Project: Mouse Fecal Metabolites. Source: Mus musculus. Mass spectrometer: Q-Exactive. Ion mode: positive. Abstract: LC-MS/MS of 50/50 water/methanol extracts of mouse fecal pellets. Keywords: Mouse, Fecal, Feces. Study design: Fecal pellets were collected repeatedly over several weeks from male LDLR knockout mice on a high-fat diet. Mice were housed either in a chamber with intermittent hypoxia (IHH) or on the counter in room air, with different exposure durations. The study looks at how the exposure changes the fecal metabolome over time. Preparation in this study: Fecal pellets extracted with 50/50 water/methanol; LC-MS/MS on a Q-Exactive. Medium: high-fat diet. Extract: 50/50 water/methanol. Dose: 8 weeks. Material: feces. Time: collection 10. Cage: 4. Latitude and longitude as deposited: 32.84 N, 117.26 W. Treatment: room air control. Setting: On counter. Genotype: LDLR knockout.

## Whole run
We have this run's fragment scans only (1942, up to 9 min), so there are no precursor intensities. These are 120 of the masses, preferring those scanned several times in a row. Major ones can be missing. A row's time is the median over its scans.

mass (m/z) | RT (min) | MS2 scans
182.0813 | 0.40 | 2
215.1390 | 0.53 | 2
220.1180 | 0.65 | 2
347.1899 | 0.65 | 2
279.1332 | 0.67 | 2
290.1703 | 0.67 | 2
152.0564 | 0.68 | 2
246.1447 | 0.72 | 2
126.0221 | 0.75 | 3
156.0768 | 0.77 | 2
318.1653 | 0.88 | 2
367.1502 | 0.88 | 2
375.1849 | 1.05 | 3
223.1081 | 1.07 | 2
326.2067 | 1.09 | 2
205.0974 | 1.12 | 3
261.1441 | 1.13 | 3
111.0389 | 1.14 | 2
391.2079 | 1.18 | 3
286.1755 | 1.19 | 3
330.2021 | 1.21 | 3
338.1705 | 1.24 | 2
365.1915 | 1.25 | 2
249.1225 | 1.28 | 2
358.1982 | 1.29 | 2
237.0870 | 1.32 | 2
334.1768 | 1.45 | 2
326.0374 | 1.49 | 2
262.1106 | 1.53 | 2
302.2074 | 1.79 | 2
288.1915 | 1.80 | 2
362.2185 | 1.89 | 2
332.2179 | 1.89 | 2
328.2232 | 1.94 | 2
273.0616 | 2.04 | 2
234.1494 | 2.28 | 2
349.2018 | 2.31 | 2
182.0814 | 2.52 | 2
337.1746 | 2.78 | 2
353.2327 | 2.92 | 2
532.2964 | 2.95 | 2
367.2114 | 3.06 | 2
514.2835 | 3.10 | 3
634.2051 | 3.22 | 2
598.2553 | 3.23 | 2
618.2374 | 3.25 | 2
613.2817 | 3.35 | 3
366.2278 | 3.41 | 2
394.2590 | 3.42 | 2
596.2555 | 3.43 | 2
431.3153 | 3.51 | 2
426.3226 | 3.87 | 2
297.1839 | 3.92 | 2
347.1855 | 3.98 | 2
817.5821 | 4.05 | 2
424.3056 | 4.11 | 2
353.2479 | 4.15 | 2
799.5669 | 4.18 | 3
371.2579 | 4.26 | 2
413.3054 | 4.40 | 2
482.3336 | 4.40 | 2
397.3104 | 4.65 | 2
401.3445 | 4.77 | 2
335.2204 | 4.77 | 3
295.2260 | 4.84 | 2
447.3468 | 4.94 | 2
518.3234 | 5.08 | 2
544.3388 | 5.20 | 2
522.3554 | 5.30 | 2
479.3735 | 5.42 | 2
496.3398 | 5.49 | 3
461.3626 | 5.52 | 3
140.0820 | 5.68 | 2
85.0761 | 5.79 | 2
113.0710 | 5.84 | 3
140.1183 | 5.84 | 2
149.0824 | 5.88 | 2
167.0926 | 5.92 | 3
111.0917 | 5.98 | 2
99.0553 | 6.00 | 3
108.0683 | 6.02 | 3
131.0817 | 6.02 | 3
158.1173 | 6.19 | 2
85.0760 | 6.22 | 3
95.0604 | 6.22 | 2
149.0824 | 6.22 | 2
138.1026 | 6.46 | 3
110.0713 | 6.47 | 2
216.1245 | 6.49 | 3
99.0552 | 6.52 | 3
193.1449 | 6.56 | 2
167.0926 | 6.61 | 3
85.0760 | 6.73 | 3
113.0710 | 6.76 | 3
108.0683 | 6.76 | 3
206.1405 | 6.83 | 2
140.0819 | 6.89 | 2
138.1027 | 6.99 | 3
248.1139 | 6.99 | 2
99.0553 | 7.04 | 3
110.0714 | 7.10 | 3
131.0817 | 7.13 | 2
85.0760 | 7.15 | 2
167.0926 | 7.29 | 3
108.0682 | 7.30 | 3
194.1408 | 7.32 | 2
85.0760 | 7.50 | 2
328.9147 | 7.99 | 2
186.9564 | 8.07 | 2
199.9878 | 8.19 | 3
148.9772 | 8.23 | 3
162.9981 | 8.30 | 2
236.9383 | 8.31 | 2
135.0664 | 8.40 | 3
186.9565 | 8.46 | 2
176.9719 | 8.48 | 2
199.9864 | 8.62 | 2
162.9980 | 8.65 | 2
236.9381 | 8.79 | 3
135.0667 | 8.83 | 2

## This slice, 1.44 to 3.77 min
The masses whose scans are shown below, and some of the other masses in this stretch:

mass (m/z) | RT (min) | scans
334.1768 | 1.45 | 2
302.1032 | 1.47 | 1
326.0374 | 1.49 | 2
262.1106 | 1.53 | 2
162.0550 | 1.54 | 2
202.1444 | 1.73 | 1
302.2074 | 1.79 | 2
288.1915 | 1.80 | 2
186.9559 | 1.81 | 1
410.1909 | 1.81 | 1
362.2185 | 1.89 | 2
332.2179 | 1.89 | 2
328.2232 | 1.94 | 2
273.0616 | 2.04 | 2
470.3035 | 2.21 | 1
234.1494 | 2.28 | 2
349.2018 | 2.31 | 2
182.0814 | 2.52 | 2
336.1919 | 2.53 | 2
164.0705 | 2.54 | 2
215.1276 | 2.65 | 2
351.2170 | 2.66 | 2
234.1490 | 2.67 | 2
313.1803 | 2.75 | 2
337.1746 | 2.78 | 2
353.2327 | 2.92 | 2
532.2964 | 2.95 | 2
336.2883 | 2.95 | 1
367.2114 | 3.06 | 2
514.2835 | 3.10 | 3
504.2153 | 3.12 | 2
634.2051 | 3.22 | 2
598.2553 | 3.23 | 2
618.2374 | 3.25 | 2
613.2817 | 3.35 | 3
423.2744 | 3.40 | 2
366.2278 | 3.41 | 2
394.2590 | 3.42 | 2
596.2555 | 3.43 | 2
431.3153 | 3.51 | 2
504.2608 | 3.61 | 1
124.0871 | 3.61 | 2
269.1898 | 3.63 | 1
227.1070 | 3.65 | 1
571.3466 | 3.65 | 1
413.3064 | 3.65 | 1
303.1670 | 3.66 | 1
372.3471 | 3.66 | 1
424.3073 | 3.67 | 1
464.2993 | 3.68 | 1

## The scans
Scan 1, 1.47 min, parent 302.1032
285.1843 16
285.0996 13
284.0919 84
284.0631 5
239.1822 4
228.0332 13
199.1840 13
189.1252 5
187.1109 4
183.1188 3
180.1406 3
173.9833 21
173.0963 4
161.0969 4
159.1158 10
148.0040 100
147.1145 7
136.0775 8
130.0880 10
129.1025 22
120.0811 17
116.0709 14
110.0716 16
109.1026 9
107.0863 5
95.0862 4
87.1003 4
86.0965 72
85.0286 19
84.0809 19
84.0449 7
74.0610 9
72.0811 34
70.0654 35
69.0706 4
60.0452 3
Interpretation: Best ion formula, uncertain: C11H21NNaO5S+.
Annotated peaks: 70.0654 C4H8N+; 72.0811 C4H10N+; 74.0610 C3H8NO+; 84.0449 C4H6NO+; 84.0809 C5H10N+; 85.0286 C4H5O2+; 86.0965 C5H12N+; 107.0863 C8H11+; 116.0709 C5H10NO2+; 120.0811 C8H10N+; 148.0040 C2H7NNaO3S+; 173.9833 C3H5NNaO4S+; 284.0919 C11H19NNaO4S+ (loss of H2O)

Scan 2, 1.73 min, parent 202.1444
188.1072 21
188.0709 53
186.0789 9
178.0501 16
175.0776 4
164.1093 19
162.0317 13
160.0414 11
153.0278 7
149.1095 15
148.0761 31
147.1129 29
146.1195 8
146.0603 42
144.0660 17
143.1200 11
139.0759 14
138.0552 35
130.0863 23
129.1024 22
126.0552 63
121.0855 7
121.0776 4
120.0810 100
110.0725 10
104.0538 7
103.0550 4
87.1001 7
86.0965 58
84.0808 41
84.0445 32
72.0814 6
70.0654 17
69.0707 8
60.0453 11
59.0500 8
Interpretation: Best ion formula, uncertain: C10H20NO3+. Some main peaks are unassigned, so the spectrum may be mixed.

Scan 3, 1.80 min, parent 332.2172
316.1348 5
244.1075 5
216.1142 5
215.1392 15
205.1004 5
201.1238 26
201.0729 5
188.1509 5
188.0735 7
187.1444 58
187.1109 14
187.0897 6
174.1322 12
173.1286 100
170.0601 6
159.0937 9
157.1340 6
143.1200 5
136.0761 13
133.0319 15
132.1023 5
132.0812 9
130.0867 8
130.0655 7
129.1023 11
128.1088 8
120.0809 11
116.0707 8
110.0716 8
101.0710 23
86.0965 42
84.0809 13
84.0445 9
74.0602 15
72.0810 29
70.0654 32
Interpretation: Likely formula C15H29N3O5 ([M+H]+, ion C15H30N3O5+).
Annotated peaks: 70.0654 C4H8N+; 72.0810 C4H10N+; 74.0602 C3H8NO+; 84.0445 C4H6NO+; 84.0809 C5H10N+; 86.0965 C5H12N+; 101.0710 C4H9N2O+; 110.0716 C5H8N3+; 116.0707 C5H10NO2+; 120.0809 C8H10N+; 129.1023 C6H13N2O+; 130.0655 C9H8N+; 130.0867 C6H12NO2+; 132.0812 C9H10N+; 132.1023 C6H14NO2+; 136.0761 C8H10NO+; 157.1340 C8H17N2O+; 170.0601 C11H8NO+; 173.1286 C8H17N2O2+; 187.1109 C13H15O+; 187.1444 C9H19N2O2+; 201.1238 C9H17N2O3+; 215.1392 C10H19N2O3+; 216.1142 C12H14N3O+

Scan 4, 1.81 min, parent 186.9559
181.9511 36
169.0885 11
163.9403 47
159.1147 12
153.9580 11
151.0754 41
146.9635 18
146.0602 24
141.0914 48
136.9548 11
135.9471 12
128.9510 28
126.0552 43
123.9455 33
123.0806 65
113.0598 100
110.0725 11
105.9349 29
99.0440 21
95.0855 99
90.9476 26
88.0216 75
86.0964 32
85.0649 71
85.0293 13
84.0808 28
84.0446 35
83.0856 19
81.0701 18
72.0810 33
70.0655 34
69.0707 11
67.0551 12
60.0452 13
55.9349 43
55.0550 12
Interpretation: Likely iron adduct ion: FeC4H5NO4+. This scan alone may not settle the call.

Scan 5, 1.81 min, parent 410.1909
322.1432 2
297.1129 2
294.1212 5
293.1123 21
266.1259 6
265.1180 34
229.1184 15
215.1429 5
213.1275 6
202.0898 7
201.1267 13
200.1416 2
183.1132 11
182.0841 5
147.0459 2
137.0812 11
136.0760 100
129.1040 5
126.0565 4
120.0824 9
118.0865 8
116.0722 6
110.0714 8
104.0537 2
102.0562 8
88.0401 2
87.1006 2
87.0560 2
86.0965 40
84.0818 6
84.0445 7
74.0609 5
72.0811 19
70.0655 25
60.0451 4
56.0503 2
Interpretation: Likely formula C19H27N3O7 ([M+H]+, ion C19H28N3O7+).
Candidates for C19H27N3O7 [M+H]+, with the chance of each: 14% Tyr-Glu-Val, CC(C)C(NC(=O)C(CCC(=O)O)NC(=O)C(N)Cc1ccc(O)cc1)C(=O)O; 5% Glu-Tyr-Val, CC(C)C(NC(=O)C(Cc1ccc(O)cc1)NC(=O)C(N)CCC(=O)O)C(=O)O; 81% none of these
Annotated peaks: 70.0655 C4H8N+; 72.0811 C4H10N+; 74.0609 C3H8NO+; 84.0445 C4H6NO+; 84.0818 C5H10N+; 86.0965 C5H12N+; 110.0714 C5H8N3+; 118.0865 C5H12NO2+; 136.0760 C8H10NO+; 183.1132 C9H15N2O2+; 201.1267 C14H17O+; 213.1275 C15H17O+; 215.1429 C15H19O+; 229.1184 C10H17N2O4+; 265.1180 C13H17N2O4+; 293.1123 C14H17N2O5+

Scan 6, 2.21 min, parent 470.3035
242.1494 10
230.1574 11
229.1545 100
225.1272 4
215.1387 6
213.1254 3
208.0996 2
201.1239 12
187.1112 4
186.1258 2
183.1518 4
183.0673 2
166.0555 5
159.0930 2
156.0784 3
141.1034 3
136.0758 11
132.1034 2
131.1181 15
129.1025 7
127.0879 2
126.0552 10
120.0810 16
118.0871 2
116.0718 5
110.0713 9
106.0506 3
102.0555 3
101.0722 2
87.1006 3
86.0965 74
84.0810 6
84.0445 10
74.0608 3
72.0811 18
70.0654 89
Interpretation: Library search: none. Formula: undetermined. Fragments with one fitting formula: 120.0810 C8H10N+, 86.0965 C5H12N+, 84.0810 C5H10N+, 84.0445 C4H6NO+, 72.0811 C4H10N+, 70.0654 C4H8N+. Often a marker: 120.0810 (phenylalanine immonium), 86.0965 (leucine or isoleucine immonium), 70.0654 (proline immonium); isomers are possible.

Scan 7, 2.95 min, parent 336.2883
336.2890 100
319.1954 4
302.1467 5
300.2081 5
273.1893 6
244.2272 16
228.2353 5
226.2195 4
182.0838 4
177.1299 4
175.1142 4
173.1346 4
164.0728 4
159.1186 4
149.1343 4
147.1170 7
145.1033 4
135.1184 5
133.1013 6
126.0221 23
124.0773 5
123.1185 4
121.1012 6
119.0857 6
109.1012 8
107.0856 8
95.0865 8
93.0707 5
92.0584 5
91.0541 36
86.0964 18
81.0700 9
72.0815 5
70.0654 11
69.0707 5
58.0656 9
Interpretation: Likely formula C21H38NO2 ([M]+, ion C21H38NO2+).
Candidates for C21H38NO2 [M]+, with the chance of each: 20% C[N+](C)(CCCCCCCCCCC(O)CO)Cc1ccccc1 (in silico); 80% none of these
Annotated peaks: 58.0656 C3H8N+; 69.0707 C5H9+; 70.0654 C4H8N+; 72.0815 C4H10N+; 81.0700 C6H9+; 86.0964 C5H12N+; 91.0541 C7H7+; 93.0707 C7H9+; 95.0865 C7H11+; 107.0856 C8H11+; 109.1012 C8H13+; 119.0857 C9H11+; 121.1012 C9H13+; 133.1013 C10H13+; 147.1170 C11H15+; 244.2272 C14H30NO2+ (loss of C7H8); 336.2890 precursor

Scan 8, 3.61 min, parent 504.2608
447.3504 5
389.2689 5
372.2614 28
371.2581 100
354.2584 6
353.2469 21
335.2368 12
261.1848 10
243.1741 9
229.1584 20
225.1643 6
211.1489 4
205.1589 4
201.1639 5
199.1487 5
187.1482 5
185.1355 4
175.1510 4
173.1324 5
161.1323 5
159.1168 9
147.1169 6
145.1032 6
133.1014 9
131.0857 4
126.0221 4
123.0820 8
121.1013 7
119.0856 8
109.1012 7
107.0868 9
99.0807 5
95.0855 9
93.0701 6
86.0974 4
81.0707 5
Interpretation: The ion is C24H42NO8S+.

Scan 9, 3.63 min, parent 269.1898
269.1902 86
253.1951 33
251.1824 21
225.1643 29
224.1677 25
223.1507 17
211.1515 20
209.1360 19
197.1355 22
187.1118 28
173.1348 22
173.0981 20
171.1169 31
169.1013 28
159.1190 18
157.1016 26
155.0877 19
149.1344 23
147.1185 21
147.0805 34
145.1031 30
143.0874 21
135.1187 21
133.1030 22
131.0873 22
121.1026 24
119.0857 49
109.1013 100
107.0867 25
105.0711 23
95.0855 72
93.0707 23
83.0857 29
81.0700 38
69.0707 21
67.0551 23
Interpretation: The ion is C19H25O+.

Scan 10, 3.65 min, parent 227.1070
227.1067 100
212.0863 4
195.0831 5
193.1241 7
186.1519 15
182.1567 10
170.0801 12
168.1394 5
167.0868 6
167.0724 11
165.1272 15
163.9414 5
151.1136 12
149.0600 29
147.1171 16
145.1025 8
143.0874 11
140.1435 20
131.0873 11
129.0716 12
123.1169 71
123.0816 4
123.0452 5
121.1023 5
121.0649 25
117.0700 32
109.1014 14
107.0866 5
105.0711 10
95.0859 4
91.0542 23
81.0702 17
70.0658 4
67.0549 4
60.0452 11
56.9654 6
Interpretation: The ion is C15H15O2+. This scan alone may not settle the call.

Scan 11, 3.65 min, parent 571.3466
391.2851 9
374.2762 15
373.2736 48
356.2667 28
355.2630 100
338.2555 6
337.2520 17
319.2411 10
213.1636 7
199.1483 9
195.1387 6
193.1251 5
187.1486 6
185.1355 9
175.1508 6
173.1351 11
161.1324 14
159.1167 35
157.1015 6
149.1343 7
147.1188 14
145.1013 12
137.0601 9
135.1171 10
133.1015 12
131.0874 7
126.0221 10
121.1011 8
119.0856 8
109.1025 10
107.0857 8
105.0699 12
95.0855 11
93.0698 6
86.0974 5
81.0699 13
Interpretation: Likely formula C30H50O10 ([M+H]+, ion C30H51O10+). Some main peaks are unassigned, so the spectrum may be mixed.

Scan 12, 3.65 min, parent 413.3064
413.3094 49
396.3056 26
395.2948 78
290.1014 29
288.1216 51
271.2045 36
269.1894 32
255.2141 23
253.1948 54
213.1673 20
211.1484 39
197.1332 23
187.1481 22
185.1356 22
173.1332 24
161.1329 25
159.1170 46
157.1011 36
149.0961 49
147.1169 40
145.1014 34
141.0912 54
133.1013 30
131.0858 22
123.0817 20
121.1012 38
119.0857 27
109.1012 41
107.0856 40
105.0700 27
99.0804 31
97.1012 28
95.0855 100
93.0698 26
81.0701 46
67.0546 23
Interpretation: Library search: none. Formula: undetermined. Mass differences fit H2O to 395.2948. Fragments with one fitting formula: 173.1332 C13H17+, 161.1329 C12H17+, 159.1170 C12H15+, 157.1011 C12H13+, 147.1169 C11H15+, 145.1014 C11H13+, 133.1013 C10H13+, 131.0858 C10H11+, 121.1012 C9H13+, 119.0857 C9H11+, 109.1012 C8H13+, 107.0856 C8H11+, 105.0700 C8H9+, 97.1012 C7H13+, 95.0855 C7H11+, 93.0698 C7H9+, 81.0701 C6H9+, 67.0546 C5H7+.

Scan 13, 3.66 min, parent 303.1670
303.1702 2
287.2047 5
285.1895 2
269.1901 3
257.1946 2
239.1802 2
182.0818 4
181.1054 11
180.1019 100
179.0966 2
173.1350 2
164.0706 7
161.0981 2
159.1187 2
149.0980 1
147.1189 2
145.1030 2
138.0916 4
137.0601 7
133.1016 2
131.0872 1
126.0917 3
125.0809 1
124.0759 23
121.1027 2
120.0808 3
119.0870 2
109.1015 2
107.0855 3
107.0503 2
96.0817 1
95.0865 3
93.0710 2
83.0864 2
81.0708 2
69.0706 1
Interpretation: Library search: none. Formula candidates: C12H23N4O5+ 0.52. If right, neutral C12H22N4O5, [M+H]+. Under C12H23N4O5+: peaks explained: 180.1019 C10H14NO2+, 164.0706 C9H10NO2+, 137.0601 C8H9O2+, 124.0759 C7H10NO+.

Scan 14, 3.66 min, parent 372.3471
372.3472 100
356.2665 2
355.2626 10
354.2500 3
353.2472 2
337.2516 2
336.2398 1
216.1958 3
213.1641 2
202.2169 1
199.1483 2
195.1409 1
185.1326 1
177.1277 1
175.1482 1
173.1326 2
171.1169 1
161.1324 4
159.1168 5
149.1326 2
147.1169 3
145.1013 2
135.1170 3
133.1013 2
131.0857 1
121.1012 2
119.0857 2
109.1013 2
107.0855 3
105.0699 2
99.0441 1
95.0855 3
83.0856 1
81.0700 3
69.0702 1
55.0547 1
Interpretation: Best ion formula, uncertain: C22H46NO3+.
Annotated peaks: 55.0547 C4H7+; 69.0702 C5H9+; 81.0700 C6H9+; 83.0856 C6H11+; 95.0855 C7H11+; 99.0441 C5H7O2+; 105.0699 C8H9+; 107.0855 C8H11+; 109.1013 C8H13+; 119.0857 C9H11+; 121.1012 C9H13+; 131.0857 C10H11+; 133.1013 C10H13+; 135.1170 C10H15+; 145.1013 C11H13+; 147.1169 C11H15+; 149.1326 C11H17+; 159.1168 C12H15+; 161.1324 C12H17+; 173.1326 C13H17+; 175.1482 C13H19+; 177.1277 C12H17O+; 202.2169 C12H28NO+; 216.1958 C12H26NO2+; 372.3472 precursor

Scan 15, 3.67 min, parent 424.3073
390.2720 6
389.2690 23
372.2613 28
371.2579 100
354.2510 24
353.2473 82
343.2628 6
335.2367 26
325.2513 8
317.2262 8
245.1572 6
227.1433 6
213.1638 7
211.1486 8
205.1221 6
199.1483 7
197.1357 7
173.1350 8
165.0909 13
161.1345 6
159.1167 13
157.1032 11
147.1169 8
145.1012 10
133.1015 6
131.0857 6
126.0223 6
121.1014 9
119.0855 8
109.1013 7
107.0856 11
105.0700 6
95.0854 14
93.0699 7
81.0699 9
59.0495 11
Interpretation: Likely formula C24H38O5 ([M+NH4]+, ion C24H42NO5+). Class: Steroids and steroid derivatives. This scan alone may not settle the call.
Annotated peaks: 59.0495 C3H7O+; 81.0699 C6H9+; 93.0699 C7H9+; 95.0854 C7H11+; 105.0700 C8H9+; 107.0856 C8H11+; 109.1013 C8H13+; 119.0855 C9H11+; 121.1014 C9H13+; 131.0857 C10H11+; 133.1015 C10H13+; 145.1012 C11H13+; 147.1169 C11H15+; 159.1167 C12H15+; 165.0909 C10H13O2+; 199.1483 C15H19+; 205.1221 C13H17O2+; 211.1486 C16H19+; 213.1638 C16H21+; 227.1433 C16H19O+; 325.2513 C23H33O+; 335.2367 C24H31O+; 343.2628 C23H35O2+; 353.2473 C24H33O2+; 371.2579 C24H35O3+ (loss of 2 H2O + NH3); 389.2690 C24H37O4+ (loss of H2O + NH3)

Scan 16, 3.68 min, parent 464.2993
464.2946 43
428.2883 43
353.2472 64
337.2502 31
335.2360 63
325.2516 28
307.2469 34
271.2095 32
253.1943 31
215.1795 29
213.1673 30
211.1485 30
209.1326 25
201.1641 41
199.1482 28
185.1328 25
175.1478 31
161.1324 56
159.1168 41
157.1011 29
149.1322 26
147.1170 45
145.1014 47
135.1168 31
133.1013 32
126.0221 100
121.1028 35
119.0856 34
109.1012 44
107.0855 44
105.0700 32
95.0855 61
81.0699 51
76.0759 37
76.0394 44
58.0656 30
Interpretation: Likely formula C26H41NO6 ([M+H]+, ion C26H42NO6+). Class: Steroids and steroid derivatives. This scan alone may not settle the call.
Candidates for C26H41NO6 [M+H]+, with the chance of each: 10% CC(CCC(=O)NCC(=O)O)C1CCC2C3C(O)CC4CC(O)CCC4(C)C3CC(=O)C12C (in silico); 90% none of these
Annotated peaks: 58.0656 C3H8N+; 76.0394 C2H6NO2+; 76.0759 C3H10NO+; 81.0699 C6H9+; 95.0855 C7H11+; 105.0700 C8H9+; 107.0855 C8H11+; 109.1012 C8H13+; 119.0856 C9H11+; 133.1013 C10H13+; 135.1168 C10H15+; 145.1014 C11H13+; 147.1170 C11H15+; 149.1322 C11H17+; 157.1011 C12H13+; 159.1168 C12H15+; 161.1324 C12H17+; 175.1478 C13H19+; 185.1328 C14H17+; 199.1482 C15H19+; 201.1641 C15H21+; 209.1326 C16H17+; 211.1485 C16H19+; 215.1795 C16H23+; 253.1943 C19H25+; 307.2469 C16H35O5+; 325.2516 C23H33O+; 335.2360 C24H31O+; 353.2472 C24H33O2+

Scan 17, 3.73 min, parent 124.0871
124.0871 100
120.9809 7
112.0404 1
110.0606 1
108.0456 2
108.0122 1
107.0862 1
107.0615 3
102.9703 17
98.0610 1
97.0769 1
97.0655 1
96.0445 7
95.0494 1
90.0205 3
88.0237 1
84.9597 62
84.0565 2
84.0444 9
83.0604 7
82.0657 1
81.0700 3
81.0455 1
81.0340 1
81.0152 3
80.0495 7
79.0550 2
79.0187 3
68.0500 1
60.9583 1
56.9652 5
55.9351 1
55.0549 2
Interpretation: Best ion formula, uncertain: C6H10N3+.

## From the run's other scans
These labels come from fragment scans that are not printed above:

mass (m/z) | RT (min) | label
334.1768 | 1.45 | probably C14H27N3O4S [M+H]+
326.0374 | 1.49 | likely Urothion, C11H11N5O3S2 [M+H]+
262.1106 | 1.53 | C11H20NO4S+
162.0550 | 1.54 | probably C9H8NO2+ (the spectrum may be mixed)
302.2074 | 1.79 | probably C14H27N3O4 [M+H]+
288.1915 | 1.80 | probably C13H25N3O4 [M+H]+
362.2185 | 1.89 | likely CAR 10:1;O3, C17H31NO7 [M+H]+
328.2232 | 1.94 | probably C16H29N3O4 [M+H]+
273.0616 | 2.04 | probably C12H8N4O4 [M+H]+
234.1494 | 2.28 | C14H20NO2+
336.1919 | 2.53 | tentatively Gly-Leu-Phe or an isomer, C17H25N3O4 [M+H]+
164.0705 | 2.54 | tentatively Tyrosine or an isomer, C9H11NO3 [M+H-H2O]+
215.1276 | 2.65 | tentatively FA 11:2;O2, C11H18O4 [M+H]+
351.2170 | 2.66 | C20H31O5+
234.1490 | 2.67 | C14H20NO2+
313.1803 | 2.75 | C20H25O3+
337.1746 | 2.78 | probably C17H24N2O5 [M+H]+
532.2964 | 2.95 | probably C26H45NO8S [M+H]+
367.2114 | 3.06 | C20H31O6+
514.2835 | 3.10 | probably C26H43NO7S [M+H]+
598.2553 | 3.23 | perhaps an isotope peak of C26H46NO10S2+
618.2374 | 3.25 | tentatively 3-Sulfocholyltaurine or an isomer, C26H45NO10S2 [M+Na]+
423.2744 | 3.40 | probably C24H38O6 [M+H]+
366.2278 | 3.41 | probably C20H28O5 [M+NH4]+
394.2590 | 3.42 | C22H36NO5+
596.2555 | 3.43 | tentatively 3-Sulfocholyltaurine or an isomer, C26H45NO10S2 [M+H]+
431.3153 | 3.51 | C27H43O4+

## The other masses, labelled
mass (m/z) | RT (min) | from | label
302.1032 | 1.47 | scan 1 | tentatively C11H21NNaO5S+
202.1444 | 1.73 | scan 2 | tentatively C10H20NO3+ (the spectrum may be mixed)
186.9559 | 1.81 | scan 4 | probably an iron adduct ion
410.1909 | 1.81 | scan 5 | probably C19H27N3O7 [M+H]+
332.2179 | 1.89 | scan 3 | probably C15H29N3O5 [M+H]+
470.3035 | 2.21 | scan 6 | not assigned
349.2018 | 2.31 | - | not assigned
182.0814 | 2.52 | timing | probably [M+H]+ of the molecule that gives 164.0705 (tentatively Tyrosine or an isomer)
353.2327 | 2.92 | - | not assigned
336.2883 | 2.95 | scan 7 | probably C21H38NO2 [M]+
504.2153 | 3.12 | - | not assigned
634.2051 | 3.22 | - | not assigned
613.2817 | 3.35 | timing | probably [M+NH4]+ of the molecule that gives 596.2555 (tentatively 3-Sulfocholyltaurine or an isomer)
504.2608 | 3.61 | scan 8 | probably C24H42NO8S+
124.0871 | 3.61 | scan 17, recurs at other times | tentatively C6H10N3+ (perhaps background, or a peak's tail)
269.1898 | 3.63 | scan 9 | probably C19H25O+
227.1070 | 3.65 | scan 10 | probably C15H15O2+
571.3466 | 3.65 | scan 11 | probably C30H50O10 [M+H]+ (the spectrum may be mixed)
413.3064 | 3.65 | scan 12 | not assigned
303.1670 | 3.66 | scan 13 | not assigned
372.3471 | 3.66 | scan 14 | tentatively C22H46NO3+
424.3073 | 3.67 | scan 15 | probably C24H38O5 [M+NH4]+
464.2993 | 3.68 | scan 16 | probably C26H41NO6 [M+H]+

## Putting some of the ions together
- At 2.54 min, 2 masses probably come from one molecule, tentatively Tyrosine or an isomer (C9H11NO3): 164.0705 [M+H-H2O]+ and 182.0814 [M+H]+.
- At 3.43 min, 2 masses probably come from one molecule, tentatively 3-Sulfocholyltaurine or an isomer (C26H45NO10S2): 596.2555 [M+H]+ and 613.2817 [M+NH4]+.